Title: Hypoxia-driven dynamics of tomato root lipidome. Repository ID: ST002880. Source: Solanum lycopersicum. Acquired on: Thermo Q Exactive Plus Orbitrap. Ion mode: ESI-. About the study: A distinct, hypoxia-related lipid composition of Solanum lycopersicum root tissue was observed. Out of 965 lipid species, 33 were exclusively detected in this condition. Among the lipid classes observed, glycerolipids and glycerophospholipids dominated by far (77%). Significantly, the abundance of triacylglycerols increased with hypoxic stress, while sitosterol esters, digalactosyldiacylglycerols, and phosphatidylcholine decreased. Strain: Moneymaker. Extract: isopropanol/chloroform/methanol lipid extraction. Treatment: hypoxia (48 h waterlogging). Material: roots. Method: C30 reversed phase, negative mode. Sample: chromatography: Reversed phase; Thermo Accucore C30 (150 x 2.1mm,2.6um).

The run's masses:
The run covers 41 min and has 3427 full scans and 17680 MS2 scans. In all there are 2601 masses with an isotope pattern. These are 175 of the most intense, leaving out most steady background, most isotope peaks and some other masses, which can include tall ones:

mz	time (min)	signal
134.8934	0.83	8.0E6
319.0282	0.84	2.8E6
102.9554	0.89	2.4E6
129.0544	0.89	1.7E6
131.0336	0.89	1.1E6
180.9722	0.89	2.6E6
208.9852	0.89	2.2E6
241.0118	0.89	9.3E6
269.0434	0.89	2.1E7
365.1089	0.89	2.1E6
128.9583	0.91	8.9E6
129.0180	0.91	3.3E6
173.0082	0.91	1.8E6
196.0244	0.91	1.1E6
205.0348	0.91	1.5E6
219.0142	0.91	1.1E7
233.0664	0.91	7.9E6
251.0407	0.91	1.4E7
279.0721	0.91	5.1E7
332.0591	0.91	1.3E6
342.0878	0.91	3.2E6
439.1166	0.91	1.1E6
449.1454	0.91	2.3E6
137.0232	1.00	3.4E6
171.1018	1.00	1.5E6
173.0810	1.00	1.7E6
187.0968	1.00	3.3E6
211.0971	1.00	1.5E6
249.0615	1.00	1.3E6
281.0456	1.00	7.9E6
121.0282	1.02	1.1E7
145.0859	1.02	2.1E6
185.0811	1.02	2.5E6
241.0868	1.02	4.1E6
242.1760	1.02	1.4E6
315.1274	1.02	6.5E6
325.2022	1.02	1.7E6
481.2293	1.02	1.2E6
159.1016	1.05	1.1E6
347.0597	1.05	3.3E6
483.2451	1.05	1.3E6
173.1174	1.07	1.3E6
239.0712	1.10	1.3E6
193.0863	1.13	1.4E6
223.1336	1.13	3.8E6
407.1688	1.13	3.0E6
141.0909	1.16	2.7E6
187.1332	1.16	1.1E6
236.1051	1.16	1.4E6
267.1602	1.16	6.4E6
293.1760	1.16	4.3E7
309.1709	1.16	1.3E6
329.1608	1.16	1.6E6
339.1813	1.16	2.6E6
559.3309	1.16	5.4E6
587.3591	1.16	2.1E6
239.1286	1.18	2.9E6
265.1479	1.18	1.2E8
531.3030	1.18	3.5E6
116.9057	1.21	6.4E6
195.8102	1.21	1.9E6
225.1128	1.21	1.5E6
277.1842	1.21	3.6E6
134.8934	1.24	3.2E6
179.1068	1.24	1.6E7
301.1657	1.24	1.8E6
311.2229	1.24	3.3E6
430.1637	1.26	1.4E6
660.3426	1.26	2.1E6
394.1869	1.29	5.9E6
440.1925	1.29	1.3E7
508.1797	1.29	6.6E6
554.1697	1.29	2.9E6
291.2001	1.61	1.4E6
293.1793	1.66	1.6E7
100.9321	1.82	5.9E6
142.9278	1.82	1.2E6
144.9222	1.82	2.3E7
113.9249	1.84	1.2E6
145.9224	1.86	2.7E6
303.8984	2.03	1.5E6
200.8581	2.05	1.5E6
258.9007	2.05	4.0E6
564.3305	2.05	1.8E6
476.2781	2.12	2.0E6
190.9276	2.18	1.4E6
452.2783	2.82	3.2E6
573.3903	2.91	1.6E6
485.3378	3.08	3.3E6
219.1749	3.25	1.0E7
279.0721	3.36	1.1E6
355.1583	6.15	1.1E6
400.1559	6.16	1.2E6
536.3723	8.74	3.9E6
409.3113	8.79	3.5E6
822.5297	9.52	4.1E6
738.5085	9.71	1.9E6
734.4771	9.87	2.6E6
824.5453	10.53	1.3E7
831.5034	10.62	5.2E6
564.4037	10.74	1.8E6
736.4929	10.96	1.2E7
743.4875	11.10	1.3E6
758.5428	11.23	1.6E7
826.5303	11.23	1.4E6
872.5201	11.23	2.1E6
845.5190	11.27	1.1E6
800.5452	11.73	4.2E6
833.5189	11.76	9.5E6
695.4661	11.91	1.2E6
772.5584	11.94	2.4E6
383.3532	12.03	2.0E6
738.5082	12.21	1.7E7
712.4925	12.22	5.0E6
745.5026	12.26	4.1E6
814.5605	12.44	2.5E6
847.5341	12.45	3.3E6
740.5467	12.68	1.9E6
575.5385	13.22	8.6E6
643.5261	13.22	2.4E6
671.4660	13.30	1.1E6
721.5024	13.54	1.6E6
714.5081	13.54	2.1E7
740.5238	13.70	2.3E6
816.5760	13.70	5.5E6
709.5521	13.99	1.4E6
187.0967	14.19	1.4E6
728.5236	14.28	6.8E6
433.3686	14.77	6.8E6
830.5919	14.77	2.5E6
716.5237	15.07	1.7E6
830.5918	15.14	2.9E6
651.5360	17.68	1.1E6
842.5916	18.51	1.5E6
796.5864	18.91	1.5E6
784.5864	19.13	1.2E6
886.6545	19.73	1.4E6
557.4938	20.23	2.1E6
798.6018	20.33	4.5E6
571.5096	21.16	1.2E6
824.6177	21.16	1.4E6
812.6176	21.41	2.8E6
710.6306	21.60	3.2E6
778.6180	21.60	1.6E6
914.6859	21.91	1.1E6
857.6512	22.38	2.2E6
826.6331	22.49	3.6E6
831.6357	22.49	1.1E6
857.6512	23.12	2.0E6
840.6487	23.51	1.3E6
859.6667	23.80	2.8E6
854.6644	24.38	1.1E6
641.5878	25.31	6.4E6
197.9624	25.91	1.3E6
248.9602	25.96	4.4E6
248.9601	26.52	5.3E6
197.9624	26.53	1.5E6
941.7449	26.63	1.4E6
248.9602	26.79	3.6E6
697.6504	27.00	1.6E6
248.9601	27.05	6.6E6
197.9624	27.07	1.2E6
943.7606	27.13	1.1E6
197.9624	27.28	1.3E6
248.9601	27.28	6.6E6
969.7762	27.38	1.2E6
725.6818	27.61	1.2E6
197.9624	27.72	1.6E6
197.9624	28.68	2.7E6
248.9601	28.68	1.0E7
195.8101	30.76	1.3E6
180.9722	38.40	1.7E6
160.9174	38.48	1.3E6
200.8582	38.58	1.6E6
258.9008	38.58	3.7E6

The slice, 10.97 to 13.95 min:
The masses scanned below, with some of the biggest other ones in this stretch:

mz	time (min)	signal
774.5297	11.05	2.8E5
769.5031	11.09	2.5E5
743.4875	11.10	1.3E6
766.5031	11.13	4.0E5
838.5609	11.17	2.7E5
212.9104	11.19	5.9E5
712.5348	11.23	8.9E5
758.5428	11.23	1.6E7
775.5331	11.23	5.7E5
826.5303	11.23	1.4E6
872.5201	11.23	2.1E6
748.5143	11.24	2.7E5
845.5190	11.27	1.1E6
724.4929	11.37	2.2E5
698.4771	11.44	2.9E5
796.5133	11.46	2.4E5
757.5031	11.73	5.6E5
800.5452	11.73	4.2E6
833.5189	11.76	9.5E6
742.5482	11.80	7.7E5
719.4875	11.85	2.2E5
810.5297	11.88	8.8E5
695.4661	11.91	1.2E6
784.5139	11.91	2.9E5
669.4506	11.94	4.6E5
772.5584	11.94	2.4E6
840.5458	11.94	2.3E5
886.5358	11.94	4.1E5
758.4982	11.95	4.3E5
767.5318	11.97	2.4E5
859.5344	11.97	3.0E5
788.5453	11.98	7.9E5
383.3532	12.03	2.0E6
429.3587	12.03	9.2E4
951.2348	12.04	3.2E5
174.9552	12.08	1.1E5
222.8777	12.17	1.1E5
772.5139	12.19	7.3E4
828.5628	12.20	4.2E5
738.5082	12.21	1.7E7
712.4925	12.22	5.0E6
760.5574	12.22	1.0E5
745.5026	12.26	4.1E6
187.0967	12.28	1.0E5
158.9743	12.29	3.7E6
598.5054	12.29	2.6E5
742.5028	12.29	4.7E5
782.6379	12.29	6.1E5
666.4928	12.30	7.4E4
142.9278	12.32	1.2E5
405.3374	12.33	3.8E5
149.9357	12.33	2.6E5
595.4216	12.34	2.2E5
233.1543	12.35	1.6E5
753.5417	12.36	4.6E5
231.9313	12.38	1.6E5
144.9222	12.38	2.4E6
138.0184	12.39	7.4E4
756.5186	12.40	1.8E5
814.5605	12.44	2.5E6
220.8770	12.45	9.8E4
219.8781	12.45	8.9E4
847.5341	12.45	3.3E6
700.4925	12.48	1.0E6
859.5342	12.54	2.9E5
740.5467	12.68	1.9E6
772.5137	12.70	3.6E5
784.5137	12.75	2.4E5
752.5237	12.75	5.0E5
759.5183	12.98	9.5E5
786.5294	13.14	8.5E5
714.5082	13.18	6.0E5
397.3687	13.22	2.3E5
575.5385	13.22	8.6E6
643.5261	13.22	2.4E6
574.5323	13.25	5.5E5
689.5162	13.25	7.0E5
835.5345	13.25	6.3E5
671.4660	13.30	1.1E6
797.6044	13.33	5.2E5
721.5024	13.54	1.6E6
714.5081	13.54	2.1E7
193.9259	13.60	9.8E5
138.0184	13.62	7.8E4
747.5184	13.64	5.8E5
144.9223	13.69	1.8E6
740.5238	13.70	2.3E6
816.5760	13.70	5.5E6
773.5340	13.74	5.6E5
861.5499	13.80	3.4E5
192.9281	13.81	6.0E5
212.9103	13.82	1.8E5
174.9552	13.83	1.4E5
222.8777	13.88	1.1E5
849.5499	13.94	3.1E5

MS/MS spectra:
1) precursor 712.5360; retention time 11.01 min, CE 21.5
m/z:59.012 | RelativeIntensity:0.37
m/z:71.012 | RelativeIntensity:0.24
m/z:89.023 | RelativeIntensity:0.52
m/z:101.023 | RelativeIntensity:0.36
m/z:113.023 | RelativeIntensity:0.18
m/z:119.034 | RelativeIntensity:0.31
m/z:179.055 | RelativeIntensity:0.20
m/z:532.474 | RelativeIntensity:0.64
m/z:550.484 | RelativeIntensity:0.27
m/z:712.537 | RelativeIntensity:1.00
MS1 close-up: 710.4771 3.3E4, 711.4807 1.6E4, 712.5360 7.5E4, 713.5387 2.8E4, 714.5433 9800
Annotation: Composition C40H74NO9-; not identified further.

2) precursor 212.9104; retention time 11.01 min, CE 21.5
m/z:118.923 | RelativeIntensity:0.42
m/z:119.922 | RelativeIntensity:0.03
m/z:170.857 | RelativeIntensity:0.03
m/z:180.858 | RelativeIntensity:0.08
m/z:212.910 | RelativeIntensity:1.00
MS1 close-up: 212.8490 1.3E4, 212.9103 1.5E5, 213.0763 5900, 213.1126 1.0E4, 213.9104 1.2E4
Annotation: Likely inorganic or metal-containing ion. Estimated probability 0.80.

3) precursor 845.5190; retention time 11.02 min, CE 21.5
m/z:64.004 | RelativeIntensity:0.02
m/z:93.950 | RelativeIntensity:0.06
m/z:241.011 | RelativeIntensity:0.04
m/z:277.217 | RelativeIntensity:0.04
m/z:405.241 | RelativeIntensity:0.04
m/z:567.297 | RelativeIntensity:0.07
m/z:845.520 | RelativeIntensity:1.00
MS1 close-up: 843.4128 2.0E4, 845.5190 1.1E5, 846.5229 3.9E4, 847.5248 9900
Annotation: Ion formula probably C44H78O13P-. A better scan would help confirm this.

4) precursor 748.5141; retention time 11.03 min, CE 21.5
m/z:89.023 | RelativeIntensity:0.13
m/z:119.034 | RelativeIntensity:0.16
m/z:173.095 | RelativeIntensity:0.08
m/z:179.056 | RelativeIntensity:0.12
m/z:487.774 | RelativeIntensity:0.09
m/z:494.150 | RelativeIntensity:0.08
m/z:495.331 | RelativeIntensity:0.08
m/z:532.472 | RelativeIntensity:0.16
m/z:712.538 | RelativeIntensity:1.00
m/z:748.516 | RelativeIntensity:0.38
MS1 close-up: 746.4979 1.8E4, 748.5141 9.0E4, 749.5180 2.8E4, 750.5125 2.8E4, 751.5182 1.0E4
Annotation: Elutes with scan 1, and the two masses fit one molecule, C40H75NO9, as [M-H]- there and [M+Cl]- here. Probably HexCer 34:2;O3, C40H75NO9, as [M+Cl]-. A better scan would help confirm this. Estimated probability 0.82.
Annotated peaks:
  748.516 precursor
  712.538 C40H74NO9- loss of HCl
  179.056 C6H11O6-

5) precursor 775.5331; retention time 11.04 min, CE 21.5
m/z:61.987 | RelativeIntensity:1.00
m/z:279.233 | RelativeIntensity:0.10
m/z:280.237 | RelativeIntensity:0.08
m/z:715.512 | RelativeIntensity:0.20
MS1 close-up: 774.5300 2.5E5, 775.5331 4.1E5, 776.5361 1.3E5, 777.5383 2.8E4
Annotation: Appears at about the same time as scan 4, and the two masses fit one molecule, C40H75NO9, as [M+Cl]- there and [M+NO3]- here. Going by this scan only: Ion formula probably C41H77NO10P-. The selected precursor is its M+1 isotope peak.

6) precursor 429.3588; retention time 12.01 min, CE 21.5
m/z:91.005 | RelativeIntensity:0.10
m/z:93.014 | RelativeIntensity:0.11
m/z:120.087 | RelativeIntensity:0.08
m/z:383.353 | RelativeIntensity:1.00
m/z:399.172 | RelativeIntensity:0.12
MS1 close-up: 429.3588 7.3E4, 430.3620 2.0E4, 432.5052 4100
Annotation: Composition C25H49O5-; not identified further. Estimated probability 0.96.
Annotated peaks:
  383.353 C24H47O3- loss of CH2O2

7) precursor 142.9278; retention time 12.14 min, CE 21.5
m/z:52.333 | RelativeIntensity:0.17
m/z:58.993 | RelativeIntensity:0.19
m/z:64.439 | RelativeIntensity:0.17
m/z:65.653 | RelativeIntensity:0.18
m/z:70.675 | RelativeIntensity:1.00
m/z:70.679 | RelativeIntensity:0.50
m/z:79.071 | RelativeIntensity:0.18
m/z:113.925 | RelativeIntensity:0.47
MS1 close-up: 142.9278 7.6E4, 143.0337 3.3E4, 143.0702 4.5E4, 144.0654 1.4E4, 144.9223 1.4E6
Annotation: Likely inorganic or metal-containing ion. A better scan would help confirm this. Estimated probability 0.78. The spectrum may be mixed.

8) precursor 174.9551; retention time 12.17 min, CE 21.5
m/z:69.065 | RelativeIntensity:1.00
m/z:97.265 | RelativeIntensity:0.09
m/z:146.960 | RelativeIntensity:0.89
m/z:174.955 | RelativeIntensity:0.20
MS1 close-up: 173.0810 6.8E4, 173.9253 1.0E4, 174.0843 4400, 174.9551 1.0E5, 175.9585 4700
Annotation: Likely inorganic or metal-containing ion. A better scan would help confirm this. Estimated probability 0.78.

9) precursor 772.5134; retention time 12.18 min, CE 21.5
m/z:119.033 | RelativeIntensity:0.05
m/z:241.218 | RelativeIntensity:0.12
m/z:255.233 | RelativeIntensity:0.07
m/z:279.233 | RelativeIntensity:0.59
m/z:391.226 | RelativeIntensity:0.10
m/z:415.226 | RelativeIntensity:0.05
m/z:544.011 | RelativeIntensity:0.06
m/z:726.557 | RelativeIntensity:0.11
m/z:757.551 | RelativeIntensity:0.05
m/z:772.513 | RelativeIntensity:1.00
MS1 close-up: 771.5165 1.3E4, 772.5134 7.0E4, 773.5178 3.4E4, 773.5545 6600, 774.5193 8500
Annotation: Lipid PS 35:2 (C41H76NO10P, [M-H]-); chains and positions are not fixed. Estimated probability 0.94.
Annotated peaks:
  772.513 precursor
  415.226 C21H36O6P-
  391.226 C19H36O6P-
  279.233 C18H31O2-
  255.233 C16H31O2-
  241.218 C15H29O2-

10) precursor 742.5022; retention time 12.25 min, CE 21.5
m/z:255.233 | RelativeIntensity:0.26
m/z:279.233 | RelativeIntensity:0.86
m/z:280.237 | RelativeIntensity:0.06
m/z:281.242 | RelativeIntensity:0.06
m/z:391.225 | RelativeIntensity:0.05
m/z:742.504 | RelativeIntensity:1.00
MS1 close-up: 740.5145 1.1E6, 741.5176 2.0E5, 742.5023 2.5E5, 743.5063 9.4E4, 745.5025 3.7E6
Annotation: Likely formula C40H74NO9P ([M-H]-, ion C40H73NO9P-). Estimated probability 0.83. Likely class: Glycerophospholipids.
Annotated peaks:
  742.504 precursor
  391.225 C19H36O6P-
  279.233 C18H31O2-
  255.233 C16H31O2-
Chance of each structure for C40H74NO9P [M-H]-:
  CCCCCC=CCC=CCCCCCCCC(=O)OC(COC(=O)CCCCCCCCCCCCCCC)COP(=O)(O)OCCNC=O (in silico): 0.16
  not listed: 0.84

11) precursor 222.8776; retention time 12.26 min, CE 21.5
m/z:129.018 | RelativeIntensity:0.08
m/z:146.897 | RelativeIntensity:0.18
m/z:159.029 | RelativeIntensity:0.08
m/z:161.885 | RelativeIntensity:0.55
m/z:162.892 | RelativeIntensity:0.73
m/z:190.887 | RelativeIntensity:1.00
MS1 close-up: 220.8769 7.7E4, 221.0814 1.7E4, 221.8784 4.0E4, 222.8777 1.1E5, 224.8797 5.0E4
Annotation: Likely inorganic or metal-containing ion. Estimated probability 0.80.

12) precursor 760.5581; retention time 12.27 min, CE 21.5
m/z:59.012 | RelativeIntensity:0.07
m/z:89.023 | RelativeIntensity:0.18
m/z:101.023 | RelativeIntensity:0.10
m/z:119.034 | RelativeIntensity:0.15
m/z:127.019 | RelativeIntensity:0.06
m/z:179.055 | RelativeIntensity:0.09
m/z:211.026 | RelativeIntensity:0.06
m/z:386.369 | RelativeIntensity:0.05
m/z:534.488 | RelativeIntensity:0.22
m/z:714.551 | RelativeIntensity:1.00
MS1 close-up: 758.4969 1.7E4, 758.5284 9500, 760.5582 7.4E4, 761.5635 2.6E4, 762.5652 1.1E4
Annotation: Ion formula probably C41H78NO11-. A better scan would help confirm this. Estimated probability 0.72.
Annotated peaks:
  714.551 C40H76NO9- loss of CH2O2
  534.488 C34H64NO3-

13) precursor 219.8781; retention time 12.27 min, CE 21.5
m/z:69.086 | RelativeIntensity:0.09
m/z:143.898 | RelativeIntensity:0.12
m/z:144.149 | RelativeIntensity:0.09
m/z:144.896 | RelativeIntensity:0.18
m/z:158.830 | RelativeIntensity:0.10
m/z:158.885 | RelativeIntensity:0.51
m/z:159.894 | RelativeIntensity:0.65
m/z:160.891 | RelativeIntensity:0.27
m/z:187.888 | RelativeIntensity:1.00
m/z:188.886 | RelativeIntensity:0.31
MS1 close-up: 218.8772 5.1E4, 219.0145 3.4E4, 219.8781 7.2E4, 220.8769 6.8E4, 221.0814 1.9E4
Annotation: Likely inorganic or metal-containing ion. Estimated probability 0.80.

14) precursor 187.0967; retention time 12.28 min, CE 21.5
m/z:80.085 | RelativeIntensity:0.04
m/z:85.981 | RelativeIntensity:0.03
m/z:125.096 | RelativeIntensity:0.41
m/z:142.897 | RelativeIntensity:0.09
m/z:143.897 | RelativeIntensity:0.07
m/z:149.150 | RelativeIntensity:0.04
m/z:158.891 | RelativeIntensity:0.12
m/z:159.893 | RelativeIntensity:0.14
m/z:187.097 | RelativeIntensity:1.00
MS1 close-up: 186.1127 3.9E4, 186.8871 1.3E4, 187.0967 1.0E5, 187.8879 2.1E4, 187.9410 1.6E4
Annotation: Likely inorganic or metal-containing ion. A better scan would help confirm this. Estimated probability 0.78.

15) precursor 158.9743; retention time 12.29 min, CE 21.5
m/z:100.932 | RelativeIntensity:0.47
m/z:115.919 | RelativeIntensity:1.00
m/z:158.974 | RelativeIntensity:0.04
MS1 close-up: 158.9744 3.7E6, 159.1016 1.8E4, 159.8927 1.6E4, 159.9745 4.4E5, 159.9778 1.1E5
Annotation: Likely inorganic or metal-containing ion. Estimated probability 0.80.

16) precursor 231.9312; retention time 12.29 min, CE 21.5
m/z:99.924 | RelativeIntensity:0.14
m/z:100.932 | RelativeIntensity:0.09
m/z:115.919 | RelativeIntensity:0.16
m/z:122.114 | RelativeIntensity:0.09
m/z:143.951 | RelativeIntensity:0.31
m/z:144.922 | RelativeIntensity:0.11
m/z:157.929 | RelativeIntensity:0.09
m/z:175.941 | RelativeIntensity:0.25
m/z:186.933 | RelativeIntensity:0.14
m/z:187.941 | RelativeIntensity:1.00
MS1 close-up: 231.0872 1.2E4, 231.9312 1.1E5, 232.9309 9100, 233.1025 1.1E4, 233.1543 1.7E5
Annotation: Likely inorganic or metal-containing ion. Estimated probability 0.80.

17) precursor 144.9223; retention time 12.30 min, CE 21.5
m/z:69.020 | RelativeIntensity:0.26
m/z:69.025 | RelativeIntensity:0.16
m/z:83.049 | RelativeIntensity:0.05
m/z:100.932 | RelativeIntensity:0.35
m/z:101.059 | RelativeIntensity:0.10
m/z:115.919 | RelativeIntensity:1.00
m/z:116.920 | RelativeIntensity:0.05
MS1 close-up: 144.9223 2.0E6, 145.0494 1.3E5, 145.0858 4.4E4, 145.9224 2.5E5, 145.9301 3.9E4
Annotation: Likely inorganic or metal-containing ion. Estimated probability 0.80.

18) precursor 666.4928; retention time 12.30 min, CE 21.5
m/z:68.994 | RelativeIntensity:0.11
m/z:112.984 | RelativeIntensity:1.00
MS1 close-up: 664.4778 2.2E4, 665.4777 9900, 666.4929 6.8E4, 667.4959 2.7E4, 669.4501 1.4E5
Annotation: Ion formula probably C36H69NNaO8-. This ion alone may not settle the call.

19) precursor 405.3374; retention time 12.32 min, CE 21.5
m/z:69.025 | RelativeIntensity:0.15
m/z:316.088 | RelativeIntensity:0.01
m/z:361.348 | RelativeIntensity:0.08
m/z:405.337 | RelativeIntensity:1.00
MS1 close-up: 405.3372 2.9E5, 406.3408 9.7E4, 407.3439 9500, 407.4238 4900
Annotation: Ion formula probably C26H45O3-.

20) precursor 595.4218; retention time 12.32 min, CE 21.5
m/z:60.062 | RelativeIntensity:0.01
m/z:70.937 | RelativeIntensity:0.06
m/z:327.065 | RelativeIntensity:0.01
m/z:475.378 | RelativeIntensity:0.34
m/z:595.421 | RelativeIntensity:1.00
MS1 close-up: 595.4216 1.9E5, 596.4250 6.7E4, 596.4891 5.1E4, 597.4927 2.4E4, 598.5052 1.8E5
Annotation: Ion formula probably C34H59O8-. Estimated probability 0.58.
Annotated peaks:
  595.421 precursor
  475.378 C30H51O4-

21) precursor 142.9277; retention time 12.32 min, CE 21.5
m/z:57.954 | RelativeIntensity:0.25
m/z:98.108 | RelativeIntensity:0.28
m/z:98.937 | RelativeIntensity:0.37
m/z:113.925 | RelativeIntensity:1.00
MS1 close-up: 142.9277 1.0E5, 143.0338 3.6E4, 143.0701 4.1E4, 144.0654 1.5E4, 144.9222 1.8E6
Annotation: Likely inorganic or metal-containing ion. Estimated probability 0.80.

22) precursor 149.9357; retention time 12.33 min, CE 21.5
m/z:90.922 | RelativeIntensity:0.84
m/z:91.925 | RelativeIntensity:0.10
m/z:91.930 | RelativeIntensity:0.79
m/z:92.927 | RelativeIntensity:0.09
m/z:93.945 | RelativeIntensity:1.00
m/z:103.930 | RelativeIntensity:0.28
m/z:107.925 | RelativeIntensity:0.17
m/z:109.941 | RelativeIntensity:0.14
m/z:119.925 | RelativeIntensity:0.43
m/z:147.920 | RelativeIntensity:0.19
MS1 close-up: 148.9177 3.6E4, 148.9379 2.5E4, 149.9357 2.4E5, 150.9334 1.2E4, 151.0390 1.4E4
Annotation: Likely inorganic or metal-containing ion. Estimated probability 0.80.

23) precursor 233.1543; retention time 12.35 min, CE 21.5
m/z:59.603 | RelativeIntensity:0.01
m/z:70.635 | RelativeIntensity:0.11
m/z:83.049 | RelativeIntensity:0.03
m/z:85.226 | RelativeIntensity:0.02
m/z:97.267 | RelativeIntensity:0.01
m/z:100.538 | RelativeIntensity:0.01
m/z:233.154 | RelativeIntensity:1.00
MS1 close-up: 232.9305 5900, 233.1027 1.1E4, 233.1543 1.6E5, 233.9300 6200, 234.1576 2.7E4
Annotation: Ion formula probably C15H21O2-. A better scan would help confirm this.

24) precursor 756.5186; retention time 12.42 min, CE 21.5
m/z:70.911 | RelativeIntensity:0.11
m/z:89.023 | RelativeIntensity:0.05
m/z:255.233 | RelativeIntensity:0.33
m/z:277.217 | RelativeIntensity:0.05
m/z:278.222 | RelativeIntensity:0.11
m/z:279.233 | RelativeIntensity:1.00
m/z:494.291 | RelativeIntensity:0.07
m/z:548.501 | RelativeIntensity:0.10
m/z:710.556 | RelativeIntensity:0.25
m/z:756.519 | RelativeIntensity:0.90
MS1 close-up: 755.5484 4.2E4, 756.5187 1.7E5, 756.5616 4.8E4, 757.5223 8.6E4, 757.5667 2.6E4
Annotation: Tentatively the lipid PE 36:3;O (C41H76NO9P, [M-H]-). A better scan would help confirm this. Estimated probability 0.69.
Annotated peaks:
  756.519 precursor
  279.233 C18H31O2-
  277.217 C18H29O2-
  255.233 C16H31O2-

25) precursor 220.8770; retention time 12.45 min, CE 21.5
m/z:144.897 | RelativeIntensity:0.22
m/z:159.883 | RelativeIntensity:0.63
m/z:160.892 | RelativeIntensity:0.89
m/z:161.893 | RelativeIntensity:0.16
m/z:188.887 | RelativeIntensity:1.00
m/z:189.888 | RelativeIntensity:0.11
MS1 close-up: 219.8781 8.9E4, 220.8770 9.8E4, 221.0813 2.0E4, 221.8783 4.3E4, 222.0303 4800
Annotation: Likely inorganic or metal-containing ion. Estimated probability 0.80.

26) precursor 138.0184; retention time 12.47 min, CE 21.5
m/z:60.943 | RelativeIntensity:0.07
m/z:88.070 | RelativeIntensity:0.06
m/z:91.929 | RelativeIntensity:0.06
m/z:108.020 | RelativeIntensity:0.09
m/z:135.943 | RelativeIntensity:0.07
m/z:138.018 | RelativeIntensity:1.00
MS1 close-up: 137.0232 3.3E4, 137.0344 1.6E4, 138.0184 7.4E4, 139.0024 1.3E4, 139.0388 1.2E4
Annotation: Likely inorganic or metal-containing ion. A better scan would help confirm this. Estimated probability 0.78.

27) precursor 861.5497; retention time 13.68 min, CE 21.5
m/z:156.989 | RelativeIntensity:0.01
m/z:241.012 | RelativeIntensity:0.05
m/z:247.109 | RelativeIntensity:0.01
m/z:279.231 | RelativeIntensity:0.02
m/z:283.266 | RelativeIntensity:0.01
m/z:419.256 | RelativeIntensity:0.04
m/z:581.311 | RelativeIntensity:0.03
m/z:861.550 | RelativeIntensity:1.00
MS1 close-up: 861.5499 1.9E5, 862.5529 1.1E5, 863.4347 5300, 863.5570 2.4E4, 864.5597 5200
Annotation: Composition C45H82O13P-; not identified further.

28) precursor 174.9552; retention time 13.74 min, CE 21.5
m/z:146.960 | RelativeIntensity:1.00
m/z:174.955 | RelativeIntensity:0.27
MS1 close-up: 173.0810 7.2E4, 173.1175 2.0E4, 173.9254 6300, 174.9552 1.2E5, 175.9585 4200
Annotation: Likely inorganic or metal-containing ion. A better scan would help confirm this. Estimated probability 0.78.

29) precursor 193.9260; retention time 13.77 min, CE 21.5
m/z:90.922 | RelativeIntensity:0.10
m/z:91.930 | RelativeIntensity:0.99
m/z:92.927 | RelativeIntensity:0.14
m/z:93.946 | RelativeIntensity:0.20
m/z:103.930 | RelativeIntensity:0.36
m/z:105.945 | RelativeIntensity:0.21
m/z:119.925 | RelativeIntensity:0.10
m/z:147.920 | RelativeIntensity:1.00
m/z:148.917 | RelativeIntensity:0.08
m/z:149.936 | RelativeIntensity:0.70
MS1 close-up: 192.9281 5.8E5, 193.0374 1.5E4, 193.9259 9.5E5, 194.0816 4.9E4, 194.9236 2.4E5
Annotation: Likely inorganic or metal-containing ion. Estimated probability 0.80.

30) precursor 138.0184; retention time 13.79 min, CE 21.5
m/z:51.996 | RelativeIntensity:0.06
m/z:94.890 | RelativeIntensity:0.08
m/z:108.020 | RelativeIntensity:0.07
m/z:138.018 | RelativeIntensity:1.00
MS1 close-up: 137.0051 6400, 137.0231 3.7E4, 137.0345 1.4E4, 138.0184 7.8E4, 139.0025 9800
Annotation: Likely inorganic or metal-containing ion. A better scan would help confirm this. Estimated probability 0.78.

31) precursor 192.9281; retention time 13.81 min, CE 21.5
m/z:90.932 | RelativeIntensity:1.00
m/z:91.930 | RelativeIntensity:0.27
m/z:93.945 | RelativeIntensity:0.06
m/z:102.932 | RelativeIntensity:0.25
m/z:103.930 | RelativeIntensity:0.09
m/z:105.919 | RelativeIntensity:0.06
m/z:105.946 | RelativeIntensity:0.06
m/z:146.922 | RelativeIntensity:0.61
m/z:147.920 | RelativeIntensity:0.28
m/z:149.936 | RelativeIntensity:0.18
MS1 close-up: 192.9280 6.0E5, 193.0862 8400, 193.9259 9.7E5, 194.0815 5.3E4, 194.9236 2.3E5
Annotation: Likely inorganic or metal-containing ion. Estimated probability 0.80.

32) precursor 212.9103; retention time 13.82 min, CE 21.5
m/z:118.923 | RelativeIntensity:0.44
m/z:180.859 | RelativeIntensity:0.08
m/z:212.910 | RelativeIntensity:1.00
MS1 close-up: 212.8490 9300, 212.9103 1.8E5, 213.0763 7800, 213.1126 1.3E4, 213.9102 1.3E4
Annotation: Likely inorganic or metal-containing ion. Estimated probability 0.80.

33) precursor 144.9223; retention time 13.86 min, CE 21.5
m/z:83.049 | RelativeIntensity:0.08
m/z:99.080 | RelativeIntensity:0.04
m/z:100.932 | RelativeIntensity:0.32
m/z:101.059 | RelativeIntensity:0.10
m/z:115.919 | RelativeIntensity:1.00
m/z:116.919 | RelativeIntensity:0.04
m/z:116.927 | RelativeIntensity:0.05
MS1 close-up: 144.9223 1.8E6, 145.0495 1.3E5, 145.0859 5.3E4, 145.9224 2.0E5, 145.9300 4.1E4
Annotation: Likely inorganic or metal-containing ion. Estimated probability 0.80.

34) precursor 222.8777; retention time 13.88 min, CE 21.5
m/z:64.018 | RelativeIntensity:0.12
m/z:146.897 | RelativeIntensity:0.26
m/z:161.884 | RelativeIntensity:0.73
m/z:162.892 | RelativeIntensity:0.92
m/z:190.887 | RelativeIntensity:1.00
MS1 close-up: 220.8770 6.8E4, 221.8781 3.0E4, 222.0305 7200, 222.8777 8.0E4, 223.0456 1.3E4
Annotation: Likely inorganic or metal-containing ion. Estimated probability 0.80.

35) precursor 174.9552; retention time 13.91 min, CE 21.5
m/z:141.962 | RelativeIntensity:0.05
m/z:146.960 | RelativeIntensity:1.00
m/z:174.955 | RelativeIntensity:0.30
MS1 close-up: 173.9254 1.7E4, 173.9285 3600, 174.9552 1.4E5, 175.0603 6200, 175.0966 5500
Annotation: Likely inorganic or metal-containing ion. Estimated probability 0.65.

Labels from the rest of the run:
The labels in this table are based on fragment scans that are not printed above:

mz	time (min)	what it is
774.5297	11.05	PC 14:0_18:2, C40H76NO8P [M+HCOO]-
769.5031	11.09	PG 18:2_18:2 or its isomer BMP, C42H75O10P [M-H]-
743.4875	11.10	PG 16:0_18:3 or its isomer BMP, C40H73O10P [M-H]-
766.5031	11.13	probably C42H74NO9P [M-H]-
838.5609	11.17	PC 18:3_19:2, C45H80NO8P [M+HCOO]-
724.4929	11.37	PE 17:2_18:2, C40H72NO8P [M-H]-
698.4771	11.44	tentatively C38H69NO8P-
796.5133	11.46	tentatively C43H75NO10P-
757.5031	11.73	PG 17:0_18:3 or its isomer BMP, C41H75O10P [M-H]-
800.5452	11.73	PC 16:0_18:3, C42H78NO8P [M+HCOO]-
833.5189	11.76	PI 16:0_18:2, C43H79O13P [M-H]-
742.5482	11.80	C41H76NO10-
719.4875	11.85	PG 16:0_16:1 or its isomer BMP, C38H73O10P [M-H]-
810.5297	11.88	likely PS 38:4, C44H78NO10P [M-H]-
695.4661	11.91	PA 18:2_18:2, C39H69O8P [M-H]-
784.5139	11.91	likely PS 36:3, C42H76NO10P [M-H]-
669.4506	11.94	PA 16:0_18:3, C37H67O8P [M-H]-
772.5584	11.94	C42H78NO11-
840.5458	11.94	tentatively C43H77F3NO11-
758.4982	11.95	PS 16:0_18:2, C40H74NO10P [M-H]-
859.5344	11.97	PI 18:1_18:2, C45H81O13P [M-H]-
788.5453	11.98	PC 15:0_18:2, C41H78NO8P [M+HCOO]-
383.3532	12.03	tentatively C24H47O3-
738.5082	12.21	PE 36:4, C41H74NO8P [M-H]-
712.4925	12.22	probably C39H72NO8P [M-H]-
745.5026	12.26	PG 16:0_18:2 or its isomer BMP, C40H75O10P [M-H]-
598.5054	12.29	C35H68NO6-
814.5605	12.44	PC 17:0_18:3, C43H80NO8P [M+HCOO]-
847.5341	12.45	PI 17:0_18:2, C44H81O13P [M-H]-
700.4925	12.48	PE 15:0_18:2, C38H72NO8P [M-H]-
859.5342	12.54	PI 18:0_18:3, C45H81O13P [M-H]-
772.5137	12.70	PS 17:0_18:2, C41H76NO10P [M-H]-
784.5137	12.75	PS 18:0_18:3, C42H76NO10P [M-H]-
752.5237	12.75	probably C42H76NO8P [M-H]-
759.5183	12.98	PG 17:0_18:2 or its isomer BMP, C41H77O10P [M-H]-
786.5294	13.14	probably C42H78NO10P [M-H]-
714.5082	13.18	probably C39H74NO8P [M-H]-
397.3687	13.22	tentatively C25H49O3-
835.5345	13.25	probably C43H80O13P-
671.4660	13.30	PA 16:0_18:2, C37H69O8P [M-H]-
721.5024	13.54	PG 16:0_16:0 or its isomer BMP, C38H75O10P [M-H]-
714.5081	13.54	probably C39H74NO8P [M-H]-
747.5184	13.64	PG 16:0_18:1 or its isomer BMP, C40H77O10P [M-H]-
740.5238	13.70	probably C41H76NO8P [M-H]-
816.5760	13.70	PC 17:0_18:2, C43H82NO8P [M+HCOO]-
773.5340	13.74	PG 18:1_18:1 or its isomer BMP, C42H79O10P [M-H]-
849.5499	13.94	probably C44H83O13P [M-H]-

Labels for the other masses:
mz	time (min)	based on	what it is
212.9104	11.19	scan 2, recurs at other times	probably an inorganic or metal-containing ion (perhaps background, or a peak's tail)
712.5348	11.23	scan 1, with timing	probably [M-H]- of the molecule that gives 748.5143 (likely HexCer 34:2;O3)
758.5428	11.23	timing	probably [M+HCOO]- of the molecule that gives 748.5143 (likely HexCer 34:2;O3)
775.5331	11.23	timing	probably [M+NO3]- of the molecule that gives 748.5143 (likely HexCer 34:2;O3)
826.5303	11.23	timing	probably [M+CF3COO]- of the molecule that gives 748.5143 (likely HexCer 34:2;O3)
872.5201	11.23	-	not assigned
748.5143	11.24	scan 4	likely HexCer 34:2;O3, C40H75NO9 [M+Cl]-
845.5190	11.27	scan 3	tentatively C44H78O13P-
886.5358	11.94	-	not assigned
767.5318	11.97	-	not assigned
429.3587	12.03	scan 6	C25H49O5-
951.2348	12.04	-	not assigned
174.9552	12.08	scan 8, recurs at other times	probably an inorganic or metal-containing ion (perhaps background, or a peak's tail)
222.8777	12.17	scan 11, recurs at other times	probably an inorganic or metal-containing ion (perhaps background, or a peak's tail)
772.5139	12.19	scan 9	PS 35:2, C41H76NO10P [M-H]-
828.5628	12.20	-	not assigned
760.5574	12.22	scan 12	tentatively C41H78NO11-
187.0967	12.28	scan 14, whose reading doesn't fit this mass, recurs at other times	not assigned (perhaps background, or a peak's tail)
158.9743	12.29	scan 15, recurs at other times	probably an inorganic or metal-containing ion (perhaps background, or a peak's tail)
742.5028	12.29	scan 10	probably C40H74NO9P [M-H]-
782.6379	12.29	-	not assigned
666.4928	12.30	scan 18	tentatively C36H69NNaO8-
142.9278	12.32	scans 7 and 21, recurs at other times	probably an inorganic or metal-containing ion (perhaps background, or a peak's tail)
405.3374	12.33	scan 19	tentatively C26H45O3-
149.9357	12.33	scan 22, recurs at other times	probably an inorganic or metal-containing ion (perhaps background, or a peak's tail)
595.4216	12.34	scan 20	tentatively C34H59O8-
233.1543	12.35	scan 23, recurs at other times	tentatively C15H21O2- (perhaps background, or a peak's tail)
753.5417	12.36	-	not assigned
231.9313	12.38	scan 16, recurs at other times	probably an inorganic or metal-containing ion (perhaps background, or a peak's tail)
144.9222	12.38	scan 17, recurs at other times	probably an inorganic or metal-containing ion (perhaps background, or a peak's tail)
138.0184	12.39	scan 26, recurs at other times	probably an inorganic or metal-containing ion (perhaps background, or a peak's tail)
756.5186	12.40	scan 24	tentatively PE 36:3;O, C41H76NO9P [M-H]-
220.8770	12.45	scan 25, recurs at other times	probably an inorganic or metal-containing ion (perhaps background, or a peak's tail)
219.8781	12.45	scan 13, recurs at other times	probably an inorganic or metal-containing ion (perhaps background, or a peak's tail)
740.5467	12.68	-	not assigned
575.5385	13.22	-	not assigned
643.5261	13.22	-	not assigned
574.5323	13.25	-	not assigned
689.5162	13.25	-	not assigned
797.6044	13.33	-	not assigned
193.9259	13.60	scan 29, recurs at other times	probably an inorganic or metal-containing ion (perhaps background, or a peak's tail)
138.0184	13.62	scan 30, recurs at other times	probably an inorganic or metal-containing ion (perhaps background, or a peak's tail)
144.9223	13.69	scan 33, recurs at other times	probably an inorganic or metal-containing ion (perhaps background, or a peak's tail)
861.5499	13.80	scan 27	probably C45H82O13P-
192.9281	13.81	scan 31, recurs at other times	probably an inorganic or metal-containing ion (perhaps background, or a peak's tail)
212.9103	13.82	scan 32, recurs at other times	probably an inorganic or metal-containing ion (perhaps background, or a peak's tail)
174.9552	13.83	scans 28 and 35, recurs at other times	probably an inorganic or metal-containing ion (perhaps background, or a peak's tail)
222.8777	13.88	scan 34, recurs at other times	probably an inorganic or metal-containing ion (perhaps background, or a peak's tail)

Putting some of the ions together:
- At 11.24 min, 5 masses probably come from one molecule, likely HexCer 34:2;O3 (C40H75NO9): 748.5143 [M+Cl]-, 712.5348 [M-H]-, 758.5428 [M+HCOO]-, 775.5331 [M+NO3]- and 826.5303 [M+CF3COO]-.